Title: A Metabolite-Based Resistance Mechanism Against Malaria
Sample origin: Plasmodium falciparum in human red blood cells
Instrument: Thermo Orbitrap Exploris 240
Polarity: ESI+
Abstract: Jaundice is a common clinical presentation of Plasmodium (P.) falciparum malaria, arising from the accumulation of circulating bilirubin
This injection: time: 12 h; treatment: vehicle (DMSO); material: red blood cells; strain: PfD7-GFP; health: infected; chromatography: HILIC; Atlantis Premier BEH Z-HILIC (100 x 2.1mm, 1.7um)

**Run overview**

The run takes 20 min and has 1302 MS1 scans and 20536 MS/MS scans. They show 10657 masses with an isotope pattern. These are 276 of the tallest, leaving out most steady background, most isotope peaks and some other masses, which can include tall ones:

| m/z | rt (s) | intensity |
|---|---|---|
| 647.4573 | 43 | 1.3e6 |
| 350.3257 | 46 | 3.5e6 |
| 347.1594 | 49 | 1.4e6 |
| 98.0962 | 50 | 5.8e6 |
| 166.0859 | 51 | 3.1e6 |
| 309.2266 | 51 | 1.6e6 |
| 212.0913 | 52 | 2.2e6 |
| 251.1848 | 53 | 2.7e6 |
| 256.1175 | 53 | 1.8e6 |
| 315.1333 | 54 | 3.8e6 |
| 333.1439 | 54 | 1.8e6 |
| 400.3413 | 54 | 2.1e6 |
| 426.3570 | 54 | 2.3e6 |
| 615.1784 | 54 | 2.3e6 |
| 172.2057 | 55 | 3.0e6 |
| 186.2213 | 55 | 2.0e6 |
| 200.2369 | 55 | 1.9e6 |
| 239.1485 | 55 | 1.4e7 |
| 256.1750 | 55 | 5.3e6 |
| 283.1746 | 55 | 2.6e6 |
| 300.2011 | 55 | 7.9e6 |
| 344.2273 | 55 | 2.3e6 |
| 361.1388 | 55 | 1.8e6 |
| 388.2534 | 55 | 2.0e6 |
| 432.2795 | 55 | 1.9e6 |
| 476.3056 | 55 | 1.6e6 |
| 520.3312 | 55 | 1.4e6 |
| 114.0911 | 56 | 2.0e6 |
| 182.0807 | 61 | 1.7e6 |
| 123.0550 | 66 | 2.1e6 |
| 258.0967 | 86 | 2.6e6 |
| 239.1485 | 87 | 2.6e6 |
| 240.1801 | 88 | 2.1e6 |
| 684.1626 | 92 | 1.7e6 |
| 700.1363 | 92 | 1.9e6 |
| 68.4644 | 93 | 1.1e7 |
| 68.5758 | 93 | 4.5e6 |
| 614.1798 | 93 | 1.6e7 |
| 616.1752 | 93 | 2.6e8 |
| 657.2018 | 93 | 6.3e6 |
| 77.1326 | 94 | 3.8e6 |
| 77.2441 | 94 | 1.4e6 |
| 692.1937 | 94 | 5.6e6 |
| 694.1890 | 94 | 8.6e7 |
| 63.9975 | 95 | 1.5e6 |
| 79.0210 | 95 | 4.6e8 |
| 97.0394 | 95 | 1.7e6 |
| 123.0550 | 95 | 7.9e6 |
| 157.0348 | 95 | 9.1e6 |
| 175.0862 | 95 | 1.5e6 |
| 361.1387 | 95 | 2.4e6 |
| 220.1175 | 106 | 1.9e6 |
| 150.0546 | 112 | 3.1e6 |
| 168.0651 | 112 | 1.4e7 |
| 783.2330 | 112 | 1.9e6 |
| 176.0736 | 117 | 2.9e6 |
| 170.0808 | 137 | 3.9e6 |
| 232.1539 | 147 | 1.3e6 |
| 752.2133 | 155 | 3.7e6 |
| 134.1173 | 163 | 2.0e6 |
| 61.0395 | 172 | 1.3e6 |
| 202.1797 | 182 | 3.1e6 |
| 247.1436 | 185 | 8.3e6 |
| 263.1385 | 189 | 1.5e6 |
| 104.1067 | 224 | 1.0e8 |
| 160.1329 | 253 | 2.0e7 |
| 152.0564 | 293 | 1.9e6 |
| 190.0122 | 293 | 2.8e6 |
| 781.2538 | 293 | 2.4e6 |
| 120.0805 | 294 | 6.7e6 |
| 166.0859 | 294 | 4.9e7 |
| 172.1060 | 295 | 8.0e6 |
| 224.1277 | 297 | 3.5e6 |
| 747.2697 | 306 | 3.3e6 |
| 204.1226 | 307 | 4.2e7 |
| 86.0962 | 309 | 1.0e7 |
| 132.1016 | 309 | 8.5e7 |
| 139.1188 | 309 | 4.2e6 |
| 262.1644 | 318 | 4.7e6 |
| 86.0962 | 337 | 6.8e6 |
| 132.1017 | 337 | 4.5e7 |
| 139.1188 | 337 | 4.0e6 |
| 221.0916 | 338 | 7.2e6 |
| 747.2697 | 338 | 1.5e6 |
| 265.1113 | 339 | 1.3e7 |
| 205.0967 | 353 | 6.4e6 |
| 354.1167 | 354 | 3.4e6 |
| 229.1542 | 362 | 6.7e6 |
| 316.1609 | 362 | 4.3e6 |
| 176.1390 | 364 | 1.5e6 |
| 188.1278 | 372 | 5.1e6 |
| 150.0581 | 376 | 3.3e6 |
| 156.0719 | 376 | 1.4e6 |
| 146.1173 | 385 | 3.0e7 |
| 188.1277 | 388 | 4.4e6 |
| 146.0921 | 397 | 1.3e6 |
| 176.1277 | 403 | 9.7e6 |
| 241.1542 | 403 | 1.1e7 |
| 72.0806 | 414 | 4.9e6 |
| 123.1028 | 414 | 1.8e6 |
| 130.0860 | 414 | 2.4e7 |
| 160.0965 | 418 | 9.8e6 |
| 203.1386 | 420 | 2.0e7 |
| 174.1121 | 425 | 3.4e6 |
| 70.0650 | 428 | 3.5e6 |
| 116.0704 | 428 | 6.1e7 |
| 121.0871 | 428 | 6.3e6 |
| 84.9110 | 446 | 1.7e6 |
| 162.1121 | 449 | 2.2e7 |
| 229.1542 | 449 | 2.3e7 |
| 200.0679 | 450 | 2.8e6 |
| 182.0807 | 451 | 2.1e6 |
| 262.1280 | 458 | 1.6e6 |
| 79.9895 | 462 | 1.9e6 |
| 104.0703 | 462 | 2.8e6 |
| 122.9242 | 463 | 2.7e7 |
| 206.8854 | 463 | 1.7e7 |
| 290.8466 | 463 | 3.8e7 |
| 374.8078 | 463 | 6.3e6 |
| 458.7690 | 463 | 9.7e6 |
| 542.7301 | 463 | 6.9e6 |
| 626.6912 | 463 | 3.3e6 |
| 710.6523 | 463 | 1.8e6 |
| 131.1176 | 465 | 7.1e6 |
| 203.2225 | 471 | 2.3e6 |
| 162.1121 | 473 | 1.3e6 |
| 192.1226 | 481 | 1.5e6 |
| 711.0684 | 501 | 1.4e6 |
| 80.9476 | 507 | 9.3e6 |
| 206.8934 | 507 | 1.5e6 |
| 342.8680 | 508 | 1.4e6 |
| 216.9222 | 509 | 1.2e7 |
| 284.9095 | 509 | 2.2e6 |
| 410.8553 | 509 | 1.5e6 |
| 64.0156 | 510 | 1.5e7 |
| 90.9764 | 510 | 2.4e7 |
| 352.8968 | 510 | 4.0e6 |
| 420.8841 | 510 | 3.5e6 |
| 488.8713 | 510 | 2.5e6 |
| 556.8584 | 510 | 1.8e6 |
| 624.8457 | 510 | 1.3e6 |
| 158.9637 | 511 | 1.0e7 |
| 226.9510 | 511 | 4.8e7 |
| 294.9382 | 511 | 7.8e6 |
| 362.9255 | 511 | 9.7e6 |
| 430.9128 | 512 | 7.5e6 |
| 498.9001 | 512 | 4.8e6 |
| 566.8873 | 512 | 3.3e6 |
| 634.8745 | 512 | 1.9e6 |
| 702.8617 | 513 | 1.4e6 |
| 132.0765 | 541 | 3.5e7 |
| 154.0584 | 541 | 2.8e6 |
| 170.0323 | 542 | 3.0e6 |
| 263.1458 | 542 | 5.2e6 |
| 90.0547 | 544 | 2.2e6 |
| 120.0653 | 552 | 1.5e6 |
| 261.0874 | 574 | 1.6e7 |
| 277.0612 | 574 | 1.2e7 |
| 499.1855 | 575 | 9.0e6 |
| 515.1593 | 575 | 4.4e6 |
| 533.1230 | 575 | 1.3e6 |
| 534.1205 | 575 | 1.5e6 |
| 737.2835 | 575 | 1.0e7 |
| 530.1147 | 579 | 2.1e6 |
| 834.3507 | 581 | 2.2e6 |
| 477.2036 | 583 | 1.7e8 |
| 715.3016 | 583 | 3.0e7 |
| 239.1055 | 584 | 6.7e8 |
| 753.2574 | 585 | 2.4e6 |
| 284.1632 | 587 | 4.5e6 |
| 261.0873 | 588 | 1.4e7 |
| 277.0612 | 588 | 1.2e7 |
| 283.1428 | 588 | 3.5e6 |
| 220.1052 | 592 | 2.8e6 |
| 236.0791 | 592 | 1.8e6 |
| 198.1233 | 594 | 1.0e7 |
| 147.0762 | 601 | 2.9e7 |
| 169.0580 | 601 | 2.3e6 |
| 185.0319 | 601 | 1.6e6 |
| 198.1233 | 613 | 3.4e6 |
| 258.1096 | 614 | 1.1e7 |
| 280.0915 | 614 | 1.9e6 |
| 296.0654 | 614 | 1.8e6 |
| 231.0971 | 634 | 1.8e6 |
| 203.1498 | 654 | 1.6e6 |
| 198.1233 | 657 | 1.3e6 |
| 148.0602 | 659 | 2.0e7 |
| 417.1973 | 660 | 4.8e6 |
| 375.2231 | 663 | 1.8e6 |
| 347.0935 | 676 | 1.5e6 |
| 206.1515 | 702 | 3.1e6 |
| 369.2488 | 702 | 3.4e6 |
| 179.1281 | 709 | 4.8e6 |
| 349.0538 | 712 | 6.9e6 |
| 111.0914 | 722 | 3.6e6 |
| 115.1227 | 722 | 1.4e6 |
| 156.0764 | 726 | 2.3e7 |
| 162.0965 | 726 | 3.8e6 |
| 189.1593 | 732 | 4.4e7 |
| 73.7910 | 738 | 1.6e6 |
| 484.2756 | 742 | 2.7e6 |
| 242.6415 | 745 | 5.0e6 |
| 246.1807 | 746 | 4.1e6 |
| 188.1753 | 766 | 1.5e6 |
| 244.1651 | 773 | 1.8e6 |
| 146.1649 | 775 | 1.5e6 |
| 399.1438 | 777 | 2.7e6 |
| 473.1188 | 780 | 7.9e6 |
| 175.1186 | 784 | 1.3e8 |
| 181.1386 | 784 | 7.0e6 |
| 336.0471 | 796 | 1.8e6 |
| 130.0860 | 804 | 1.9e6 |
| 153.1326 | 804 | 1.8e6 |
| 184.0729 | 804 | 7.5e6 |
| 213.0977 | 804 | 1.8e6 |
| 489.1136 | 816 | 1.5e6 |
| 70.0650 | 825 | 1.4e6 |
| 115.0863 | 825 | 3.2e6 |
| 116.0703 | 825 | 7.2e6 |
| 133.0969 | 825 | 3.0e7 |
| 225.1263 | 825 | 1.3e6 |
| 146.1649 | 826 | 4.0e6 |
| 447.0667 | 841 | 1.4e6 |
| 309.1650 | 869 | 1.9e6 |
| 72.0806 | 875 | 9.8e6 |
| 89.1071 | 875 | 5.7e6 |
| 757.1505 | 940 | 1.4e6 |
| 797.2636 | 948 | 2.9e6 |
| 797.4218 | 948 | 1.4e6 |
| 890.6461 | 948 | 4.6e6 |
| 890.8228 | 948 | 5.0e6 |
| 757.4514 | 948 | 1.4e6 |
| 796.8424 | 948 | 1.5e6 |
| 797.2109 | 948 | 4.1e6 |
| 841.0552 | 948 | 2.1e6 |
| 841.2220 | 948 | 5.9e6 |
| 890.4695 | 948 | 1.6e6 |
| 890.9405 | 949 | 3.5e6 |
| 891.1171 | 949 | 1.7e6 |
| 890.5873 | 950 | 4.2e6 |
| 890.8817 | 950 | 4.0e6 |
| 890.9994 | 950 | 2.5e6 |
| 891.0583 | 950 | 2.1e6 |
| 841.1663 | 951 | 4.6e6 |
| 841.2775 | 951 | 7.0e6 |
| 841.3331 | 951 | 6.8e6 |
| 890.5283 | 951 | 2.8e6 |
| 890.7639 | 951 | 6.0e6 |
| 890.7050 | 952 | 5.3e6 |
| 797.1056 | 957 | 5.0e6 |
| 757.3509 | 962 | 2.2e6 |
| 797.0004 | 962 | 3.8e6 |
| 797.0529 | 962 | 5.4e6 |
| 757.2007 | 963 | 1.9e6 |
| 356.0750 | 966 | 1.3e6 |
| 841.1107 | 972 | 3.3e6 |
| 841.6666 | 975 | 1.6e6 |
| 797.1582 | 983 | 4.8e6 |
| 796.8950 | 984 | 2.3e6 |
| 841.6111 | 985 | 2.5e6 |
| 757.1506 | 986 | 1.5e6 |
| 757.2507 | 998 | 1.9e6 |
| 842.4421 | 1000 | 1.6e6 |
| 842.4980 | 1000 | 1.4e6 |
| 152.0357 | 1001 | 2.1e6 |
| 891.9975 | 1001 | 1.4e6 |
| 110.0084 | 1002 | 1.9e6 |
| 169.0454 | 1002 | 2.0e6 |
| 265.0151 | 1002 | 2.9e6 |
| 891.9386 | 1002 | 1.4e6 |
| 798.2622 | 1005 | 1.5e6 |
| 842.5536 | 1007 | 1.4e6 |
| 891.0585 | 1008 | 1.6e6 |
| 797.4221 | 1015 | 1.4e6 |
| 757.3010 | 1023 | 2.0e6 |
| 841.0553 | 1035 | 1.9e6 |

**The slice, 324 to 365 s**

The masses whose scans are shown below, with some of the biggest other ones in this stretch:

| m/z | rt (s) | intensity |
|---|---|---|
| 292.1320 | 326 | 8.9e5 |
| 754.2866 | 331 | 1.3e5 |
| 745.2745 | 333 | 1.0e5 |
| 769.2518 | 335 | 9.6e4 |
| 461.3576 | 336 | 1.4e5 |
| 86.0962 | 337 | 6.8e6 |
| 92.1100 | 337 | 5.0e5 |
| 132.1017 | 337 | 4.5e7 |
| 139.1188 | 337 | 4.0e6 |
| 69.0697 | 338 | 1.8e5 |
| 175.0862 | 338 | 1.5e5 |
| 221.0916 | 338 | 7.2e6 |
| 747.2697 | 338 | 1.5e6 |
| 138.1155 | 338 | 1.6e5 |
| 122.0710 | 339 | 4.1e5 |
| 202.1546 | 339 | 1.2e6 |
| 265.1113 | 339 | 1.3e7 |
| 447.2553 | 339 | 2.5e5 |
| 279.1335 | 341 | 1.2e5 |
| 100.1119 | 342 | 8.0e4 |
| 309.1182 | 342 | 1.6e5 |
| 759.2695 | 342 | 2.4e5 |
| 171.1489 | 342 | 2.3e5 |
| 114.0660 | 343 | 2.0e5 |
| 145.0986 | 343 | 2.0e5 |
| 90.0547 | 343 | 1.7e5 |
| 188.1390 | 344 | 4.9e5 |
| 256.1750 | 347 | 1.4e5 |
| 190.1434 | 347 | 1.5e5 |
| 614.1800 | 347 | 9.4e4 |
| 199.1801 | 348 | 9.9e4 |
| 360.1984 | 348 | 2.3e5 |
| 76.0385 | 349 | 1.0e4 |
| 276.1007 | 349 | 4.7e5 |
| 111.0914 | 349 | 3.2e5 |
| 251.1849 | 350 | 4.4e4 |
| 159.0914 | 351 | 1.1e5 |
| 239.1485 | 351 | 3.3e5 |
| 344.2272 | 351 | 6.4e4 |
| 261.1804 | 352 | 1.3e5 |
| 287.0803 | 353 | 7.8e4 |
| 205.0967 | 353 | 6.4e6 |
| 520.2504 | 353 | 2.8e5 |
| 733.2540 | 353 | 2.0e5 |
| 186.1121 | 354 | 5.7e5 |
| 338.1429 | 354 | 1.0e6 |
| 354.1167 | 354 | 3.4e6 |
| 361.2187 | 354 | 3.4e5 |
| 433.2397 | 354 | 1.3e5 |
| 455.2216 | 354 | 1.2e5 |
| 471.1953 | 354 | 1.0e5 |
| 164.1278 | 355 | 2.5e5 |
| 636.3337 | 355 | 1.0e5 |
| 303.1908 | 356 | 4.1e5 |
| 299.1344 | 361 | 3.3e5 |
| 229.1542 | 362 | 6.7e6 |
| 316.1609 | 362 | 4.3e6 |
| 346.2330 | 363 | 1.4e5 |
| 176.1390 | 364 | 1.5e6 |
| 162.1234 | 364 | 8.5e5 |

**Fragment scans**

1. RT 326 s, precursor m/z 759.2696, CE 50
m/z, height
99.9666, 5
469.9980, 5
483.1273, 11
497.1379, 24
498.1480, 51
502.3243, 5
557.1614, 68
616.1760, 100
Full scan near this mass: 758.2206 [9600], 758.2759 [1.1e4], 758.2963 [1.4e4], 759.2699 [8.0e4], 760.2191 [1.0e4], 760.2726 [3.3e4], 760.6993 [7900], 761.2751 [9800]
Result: No formula scored well. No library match.

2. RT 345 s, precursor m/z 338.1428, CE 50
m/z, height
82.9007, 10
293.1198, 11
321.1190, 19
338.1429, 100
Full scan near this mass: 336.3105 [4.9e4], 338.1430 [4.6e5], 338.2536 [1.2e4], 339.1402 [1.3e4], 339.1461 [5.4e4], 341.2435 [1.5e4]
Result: Ion formula C12H21N5NaO5+; adduct and structure open. This scan alone may not settle the call.

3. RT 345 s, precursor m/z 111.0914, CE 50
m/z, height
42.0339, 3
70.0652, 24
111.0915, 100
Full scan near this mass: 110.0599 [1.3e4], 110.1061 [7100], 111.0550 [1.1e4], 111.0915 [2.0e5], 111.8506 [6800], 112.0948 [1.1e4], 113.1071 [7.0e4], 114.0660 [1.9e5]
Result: Ion formula C6H11N2+; adduct and structure open. This scan alone may not settle the call. Confidence 0.97.
Annotated peaks:
42.0339 C2H4N+ (C4H7N lost)
70.0652 C4H8N+ (C2H3N lost)
111.0915 C6H11N2+ precursor

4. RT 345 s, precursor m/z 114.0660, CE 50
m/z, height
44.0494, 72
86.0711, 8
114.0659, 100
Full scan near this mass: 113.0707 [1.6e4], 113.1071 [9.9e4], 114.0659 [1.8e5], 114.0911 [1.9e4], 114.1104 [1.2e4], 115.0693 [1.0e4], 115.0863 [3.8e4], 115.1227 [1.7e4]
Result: [M+H]+ of C4H7N3O, probably Creatinine, CN1CC(=O)NC1=N. Confidence 0.85.
Annotated peaks:
44.0494 C2H6N+ (C2H2N2O lost)
86.0711 C3H8N3+ (CO lost)
114.0659 C4H8N3O+ precursor
Ranked candidates for C4H7N3O [M+H]+:
Creatinine, CN1CC(=O)NC1=N: 85%
not listed: 15%

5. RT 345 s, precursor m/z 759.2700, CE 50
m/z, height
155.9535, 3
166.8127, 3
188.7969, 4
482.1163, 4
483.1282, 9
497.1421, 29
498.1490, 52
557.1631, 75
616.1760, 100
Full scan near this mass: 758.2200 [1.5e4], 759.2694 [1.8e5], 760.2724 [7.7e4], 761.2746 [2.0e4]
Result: Formula candidates: C35H43N4O15+, score 0.13. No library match.

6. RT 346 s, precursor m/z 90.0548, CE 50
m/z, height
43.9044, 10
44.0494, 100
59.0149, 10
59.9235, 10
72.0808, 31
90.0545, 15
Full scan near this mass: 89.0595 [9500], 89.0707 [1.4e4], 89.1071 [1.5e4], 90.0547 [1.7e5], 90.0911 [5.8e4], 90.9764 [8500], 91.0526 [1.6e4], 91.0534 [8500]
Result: C3H8NO2+; most likely C3H7NO2 as [M+H]+. No structure assigned. Confidence 0.84.
Annotated peaks:
44.0494 C2H6N+ (CH2O2 lost)
90.0545 C3H8NO2+ precursor
Ranked candidates for C3H7NO2 [M+H]+:
Sarcosine, CNCC(=O)O: 34%
beta-Alanine, NCCC(=O)O: 3%
not listed: 63%

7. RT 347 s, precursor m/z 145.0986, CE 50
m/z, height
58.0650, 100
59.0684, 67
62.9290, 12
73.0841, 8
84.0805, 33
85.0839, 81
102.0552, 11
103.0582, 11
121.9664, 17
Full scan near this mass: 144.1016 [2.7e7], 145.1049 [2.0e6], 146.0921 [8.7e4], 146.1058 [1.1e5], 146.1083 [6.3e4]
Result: Low-mass fragments fit 102.0552 C4H8NO2+, 84.0805 C5H10N+, 58.0650 C3H8N+. Often a marker: 84.0805 (lysine or pipecolate immonium); isomers are possible. No formula scored well. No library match. The spectrum may be mixed.

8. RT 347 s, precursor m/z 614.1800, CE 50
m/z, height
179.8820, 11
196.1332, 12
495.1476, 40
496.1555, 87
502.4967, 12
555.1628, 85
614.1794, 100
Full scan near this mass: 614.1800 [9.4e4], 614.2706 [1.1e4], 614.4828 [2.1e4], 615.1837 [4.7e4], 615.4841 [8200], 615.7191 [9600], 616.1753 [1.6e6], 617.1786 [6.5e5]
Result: No formula scored well. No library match.

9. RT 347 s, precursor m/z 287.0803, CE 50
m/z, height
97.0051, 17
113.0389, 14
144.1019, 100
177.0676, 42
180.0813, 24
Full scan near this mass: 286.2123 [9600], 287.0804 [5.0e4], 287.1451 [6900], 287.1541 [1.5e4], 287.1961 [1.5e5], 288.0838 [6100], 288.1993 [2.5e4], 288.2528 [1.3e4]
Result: Ion formula probably C9H21O6P2+. This scan alone may not settle the call. Much of the strong signal is not assigned to this ion. The spectrum may be mixed.

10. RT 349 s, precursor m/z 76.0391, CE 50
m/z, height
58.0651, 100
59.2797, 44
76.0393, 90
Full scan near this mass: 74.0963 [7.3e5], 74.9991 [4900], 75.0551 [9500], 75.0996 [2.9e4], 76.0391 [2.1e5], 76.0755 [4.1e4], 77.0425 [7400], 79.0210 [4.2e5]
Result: Ion formula C2H6NO2+; adduct and structure open. This scan alone may not settle the call.

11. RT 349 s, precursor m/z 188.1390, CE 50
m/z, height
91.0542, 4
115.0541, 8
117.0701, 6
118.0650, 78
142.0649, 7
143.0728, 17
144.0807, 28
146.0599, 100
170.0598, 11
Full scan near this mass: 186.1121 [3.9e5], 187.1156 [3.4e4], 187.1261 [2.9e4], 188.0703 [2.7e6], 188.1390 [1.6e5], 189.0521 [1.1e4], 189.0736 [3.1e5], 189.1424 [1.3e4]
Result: No formula scored well. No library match. The spectrum may be mixed.

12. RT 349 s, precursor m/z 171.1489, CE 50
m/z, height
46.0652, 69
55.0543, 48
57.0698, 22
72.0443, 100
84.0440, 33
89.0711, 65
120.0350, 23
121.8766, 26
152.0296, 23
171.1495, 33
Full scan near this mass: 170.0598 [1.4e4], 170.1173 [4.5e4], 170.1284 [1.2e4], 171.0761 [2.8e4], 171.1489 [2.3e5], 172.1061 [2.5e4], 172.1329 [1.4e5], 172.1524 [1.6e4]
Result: [M+H]+ of C9H18N2O, probably 3-Cyclohexyl-1,1-dimethylurea, CN(C)C(=O)NC1CCCCC1. Confidence 0.88. Likely class: Organic carbonic acids and derivatives.
Annotated peaks:
46.0652 C2H8N+ (C7H11NO lost)
55.0543 C4H7+ (C5H12N2O lost)
57.0698 C4H9+ (C5H10N2O lost)
72.0443 C3H6NO+ (C6H13N lost)
84.0440 C4H6NO+ (C5H13N lost)
89.0711 C3H9N2O+ (C6H10 lost)
171.1495 C9H19N2O+ precursor
Ranked candidates for C9H18N2O [M+H]+:
3-Cyclohexyl-1,1-dimethylurea, CN(C)C(=O)NC1CCCCC1: 88%
not listed: 12%

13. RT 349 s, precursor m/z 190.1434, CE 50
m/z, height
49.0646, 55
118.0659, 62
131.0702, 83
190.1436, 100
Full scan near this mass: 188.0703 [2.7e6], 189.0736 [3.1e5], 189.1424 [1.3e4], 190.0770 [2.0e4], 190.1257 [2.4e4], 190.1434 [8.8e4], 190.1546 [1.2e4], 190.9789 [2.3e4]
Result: Ion formula C9H20NO3+; adduct and structure open.

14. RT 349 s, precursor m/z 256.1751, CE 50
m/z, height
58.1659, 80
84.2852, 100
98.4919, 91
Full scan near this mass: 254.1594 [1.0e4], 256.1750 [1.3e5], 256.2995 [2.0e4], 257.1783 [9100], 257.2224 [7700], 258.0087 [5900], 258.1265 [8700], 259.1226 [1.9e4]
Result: Ion formula C10H26NO6+; adduct and structure open. This ion alone may not settle the call. Much of the strong signal is not assigned to this ion.

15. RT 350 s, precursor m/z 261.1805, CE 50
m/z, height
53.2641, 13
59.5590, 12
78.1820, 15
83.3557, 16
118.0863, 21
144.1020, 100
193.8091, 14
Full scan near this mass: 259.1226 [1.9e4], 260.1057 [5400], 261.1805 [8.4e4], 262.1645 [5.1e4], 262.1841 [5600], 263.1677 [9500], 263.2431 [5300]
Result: Ion formula C12H25N2O4+; adduct and structure open. Confidence 0.93.
Annotated peaks:
118.0863 C5H12NO2+ (C7H13NO2 lost)
144.1020 C7H14NO2+ (C5H11NO2 lost)

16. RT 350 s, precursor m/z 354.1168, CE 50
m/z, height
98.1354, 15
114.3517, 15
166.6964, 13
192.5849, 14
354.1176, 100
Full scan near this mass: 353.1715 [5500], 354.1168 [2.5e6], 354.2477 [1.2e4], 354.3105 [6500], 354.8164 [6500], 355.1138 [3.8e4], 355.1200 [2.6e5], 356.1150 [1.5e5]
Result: Ion formula C12H21KN5O5+; adduct and structure open. This ion alone may not settle the call.

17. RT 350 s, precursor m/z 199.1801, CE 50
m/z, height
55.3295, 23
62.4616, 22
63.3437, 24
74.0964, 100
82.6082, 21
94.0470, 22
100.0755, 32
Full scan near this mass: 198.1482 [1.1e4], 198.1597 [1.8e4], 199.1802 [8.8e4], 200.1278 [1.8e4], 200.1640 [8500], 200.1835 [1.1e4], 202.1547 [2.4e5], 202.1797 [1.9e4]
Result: C11H23N2O+; most likely C11H22N2O as [M+H]+. No structure assigned. Confidence 0.91.
Annotated peaks:
74.0964 C4H12N+ (C7H11NO lost)
100.0755 C5H10NO+ (C6H13N lost)
Ranked candidates for C11H22N2O [M+H]+:
3-cyclohexyl-1,1-diethylurea, CCN(CC)C(=O)NC1CCCCC1: 39%
not listed: 61%

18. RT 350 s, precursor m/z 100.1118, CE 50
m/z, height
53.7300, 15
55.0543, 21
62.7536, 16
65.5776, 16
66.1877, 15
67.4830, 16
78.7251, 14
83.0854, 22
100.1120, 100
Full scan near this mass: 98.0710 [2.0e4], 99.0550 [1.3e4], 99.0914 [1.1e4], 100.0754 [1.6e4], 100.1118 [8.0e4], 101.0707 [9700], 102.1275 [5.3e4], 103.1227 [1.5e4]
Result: Ion formula C6H14N+; adduct and structure open.

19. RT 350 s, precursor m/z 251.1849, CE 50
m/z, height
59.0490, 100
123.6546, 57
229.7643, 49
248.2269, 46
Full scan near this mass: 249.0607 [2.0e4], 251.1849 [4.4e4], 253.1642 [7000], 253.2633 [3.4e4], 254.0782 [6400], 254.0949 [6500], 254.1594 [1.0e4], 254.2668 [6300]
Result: Ion formula probably C12H27O5+. Much of the strong signal is not assigned to this ion.

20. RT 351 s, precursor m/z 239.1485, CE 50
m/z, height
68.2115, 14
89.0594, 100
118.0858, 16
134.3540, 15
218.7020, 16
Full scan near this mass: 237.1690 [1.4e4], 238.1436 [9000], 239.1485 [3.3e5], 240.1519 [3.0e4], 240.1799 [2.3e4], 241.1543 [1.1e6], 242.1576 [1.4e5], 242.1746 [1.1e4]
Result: Ion formula C10H23O6+; adduct and structure open. This scan alone may not settle the call. Confidence 0.95.
Annotated peaks:
89.0594 C4H9O2+ (C6H14O4 lost)
Ranked candidates for C10H22O6 [M+H]+:
pentaethylene glycol, OCCOCCOCCOCCOCCO: 46%
not listed: 54%

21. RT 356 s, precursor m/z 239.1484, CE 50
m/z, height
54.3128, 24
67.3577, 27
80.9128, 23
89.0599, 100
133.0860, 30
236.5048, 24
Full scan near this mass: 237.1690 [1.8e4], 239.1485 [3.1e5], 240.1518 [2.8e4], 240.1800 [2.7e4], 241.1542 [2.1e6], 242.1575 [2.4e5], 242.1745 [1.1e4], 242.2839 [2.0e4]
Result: C10H23O6+; most likely C10H22O6 as [M+H]+. No structure assigned. Confidence 0.79.
Annotated peaks:
89.0599 C4H9O2+ (C6H14O4 lost)
133.0860 C6H13O3+ (C4H10O3 lost)
Ranked candidates for C10H22O6 [M+H]+:
pentaethylene glycol, OCCOCCOCCOCCOCCO: 46%
not listed: 54%

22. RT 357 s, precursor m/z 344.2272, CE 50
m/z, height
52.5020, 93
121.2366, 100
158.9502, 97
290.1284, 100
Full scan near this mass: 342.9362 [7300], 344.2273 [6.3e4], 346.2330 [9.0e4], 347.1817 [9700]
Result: Ion formula probably C14H34NO8+. This scan alone may not settle the call. Much of the strong signal is not assigned to this ion.

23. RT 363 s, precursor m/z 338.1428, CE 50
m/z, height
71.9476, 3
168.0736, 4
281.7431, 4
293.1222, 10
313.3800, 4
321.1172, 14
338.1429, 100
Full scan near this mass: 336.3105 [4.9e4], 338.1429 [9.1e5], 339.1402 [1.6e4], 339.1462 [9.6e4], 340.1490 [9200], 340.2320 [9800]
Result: C12H21N5NaO5+; most likely C12H21N5O5 as [M+Na]+. No structure assigned. Confidence 0.94.
Annotated peaks:
168.0736 C5H11N3NaO2+ (C7H10N2O3 lost)
293.1222 C11H18N4NaO4+ (CH3NO lost)
321.1172 C12H18N4NaO5+ (NH3 lost)
338.1429 C12H21N5NaO5+ precursor
Ranked candidates for C12H21N5O5 [M+Na]+:
N2-Acetyl-glutaminyl-glutamamide, CC(=O)NC(CCC(N)=O)C(=O)NC(CCC(N)=O)C(N)=O: 49%
not listed: 51%

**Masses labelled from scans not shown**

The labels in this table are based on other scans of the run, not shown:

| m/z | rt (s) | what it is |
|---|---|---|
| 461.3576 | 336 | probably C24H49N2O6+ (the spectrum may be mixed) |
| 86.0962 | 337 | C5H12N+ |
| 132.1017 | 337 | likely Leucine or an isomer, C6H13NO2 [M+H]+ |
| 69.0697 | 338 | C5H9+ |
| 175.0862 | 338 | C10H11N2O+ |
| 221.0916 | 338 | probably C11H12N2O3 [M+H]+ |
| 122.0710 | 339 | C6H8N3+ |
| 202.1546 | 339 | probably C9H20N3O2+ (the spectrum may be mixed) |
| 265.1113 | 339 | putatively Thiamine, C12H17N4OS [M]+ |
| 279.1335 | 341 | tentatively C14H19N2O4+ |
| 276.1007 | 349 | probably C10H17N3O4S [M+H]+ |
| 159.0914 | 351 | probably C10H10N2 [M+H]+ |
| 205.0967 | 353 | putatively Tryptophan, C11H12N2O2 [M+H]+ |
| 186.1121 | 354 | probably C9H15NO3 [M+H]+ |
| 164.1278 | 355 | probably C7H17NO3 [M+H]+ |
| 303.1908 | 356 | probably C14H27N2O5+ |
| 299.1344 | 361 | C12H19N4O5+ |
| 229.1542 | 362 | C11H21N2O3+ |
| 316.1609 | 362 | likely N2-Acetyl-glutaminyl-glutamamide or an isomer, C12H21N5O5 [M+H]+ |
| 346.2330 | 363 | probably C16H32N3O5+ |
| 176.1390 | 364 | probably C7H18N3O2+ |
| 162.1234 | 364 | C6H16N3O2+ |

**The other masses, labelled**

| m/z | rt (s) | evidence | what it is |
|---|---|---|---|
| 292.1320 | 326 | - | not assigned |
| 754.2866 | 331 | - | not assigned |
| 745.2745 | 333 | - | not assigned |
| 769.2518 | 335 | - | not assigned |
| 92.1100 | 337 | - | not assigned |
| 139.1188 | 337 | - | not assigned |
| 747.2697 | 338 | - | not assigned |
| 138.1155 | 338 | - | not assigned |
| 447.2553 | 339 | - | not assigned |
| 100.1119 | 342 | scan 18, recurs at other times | probably C6H14N+ (perhaps background, or a peak's tail) |
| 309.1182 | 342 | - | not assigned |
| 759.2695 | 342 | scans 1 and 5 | not assigned |
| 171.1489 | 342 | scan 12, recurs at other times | likely 3-Cyclohexyl-1,1-dimethylurea, C9H18N2O [M+H]+ (perhaps background, or a peak's tail) |
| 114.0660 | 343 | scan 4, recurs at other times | likely Creatinine, C4H7N3O [M+H]+ (perhaps background, or a peak's tail) |
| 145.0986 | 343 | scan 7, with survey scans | probably an isotope peak of 144.1016 |
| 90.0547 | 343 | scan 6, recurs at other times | probably C3H7NO2 [M+H]+ (perhaps background, or a peak's tail) |
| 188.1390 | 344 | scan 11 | not assigned |
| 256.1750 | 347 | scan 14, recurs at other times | probably C10H26NO6+ (the spectrum may be mixed) (perhaps background, or a peak's tail) |
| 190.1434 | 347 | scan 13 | probably C9H20NO3+ |
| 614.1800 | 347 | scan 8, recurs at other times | not assigned (perhaps background, or a peak's tail) |
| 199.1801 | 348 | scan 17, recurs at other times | probably C11H22N2O [M+H]+ (perhaps background, or a peak's tail) |
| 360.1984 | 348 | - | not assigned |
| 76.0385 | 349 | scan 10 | probably C2H6NO2+ |
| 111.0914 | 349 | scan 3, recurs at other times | probably C6H11N2+ (perhaps background, or a peak's tail) |
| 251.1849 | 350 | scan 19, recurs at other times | tentatively C12H27O5+ (the spectrum may be mixed) (perhaps background, or a peak's tail) |
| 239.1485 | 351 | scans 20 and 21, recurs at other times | probably C10H22O6 [M+H]+ (perhaps background, or a peak's tail) |
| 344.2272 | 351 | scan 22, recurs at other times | tentatively C14H34NO8+ (the spectrum may be mixed) (perhaps background, or a peak's tail) |
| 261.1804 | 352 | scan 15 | C12H25N2O4+ |
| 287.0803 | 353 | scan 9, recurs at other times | tentatively C9H21O6P2+ (the spectrum may be mixed) (perhaps background, or a peak's tail) |
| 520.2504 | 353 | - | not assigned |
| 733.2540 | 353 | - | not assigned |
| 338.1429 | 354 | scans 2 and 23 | probably C12H21N5O5 [M+Na]+ |
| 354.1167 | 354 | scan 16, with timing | probably [M+K]+ of the molecule that gives 338.1429 (C12H21N5O5) |
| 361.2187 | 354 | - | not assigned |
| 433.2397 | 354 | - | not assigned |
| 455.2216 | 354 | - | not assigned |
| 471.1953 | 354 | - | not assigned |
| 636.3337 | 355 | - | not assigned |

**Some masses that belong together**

- At 354 s, 2 masses probably come from one molecule, C12H21N5O5: 338.1429 [M+Na]+ and 354.1167 [M+K]+.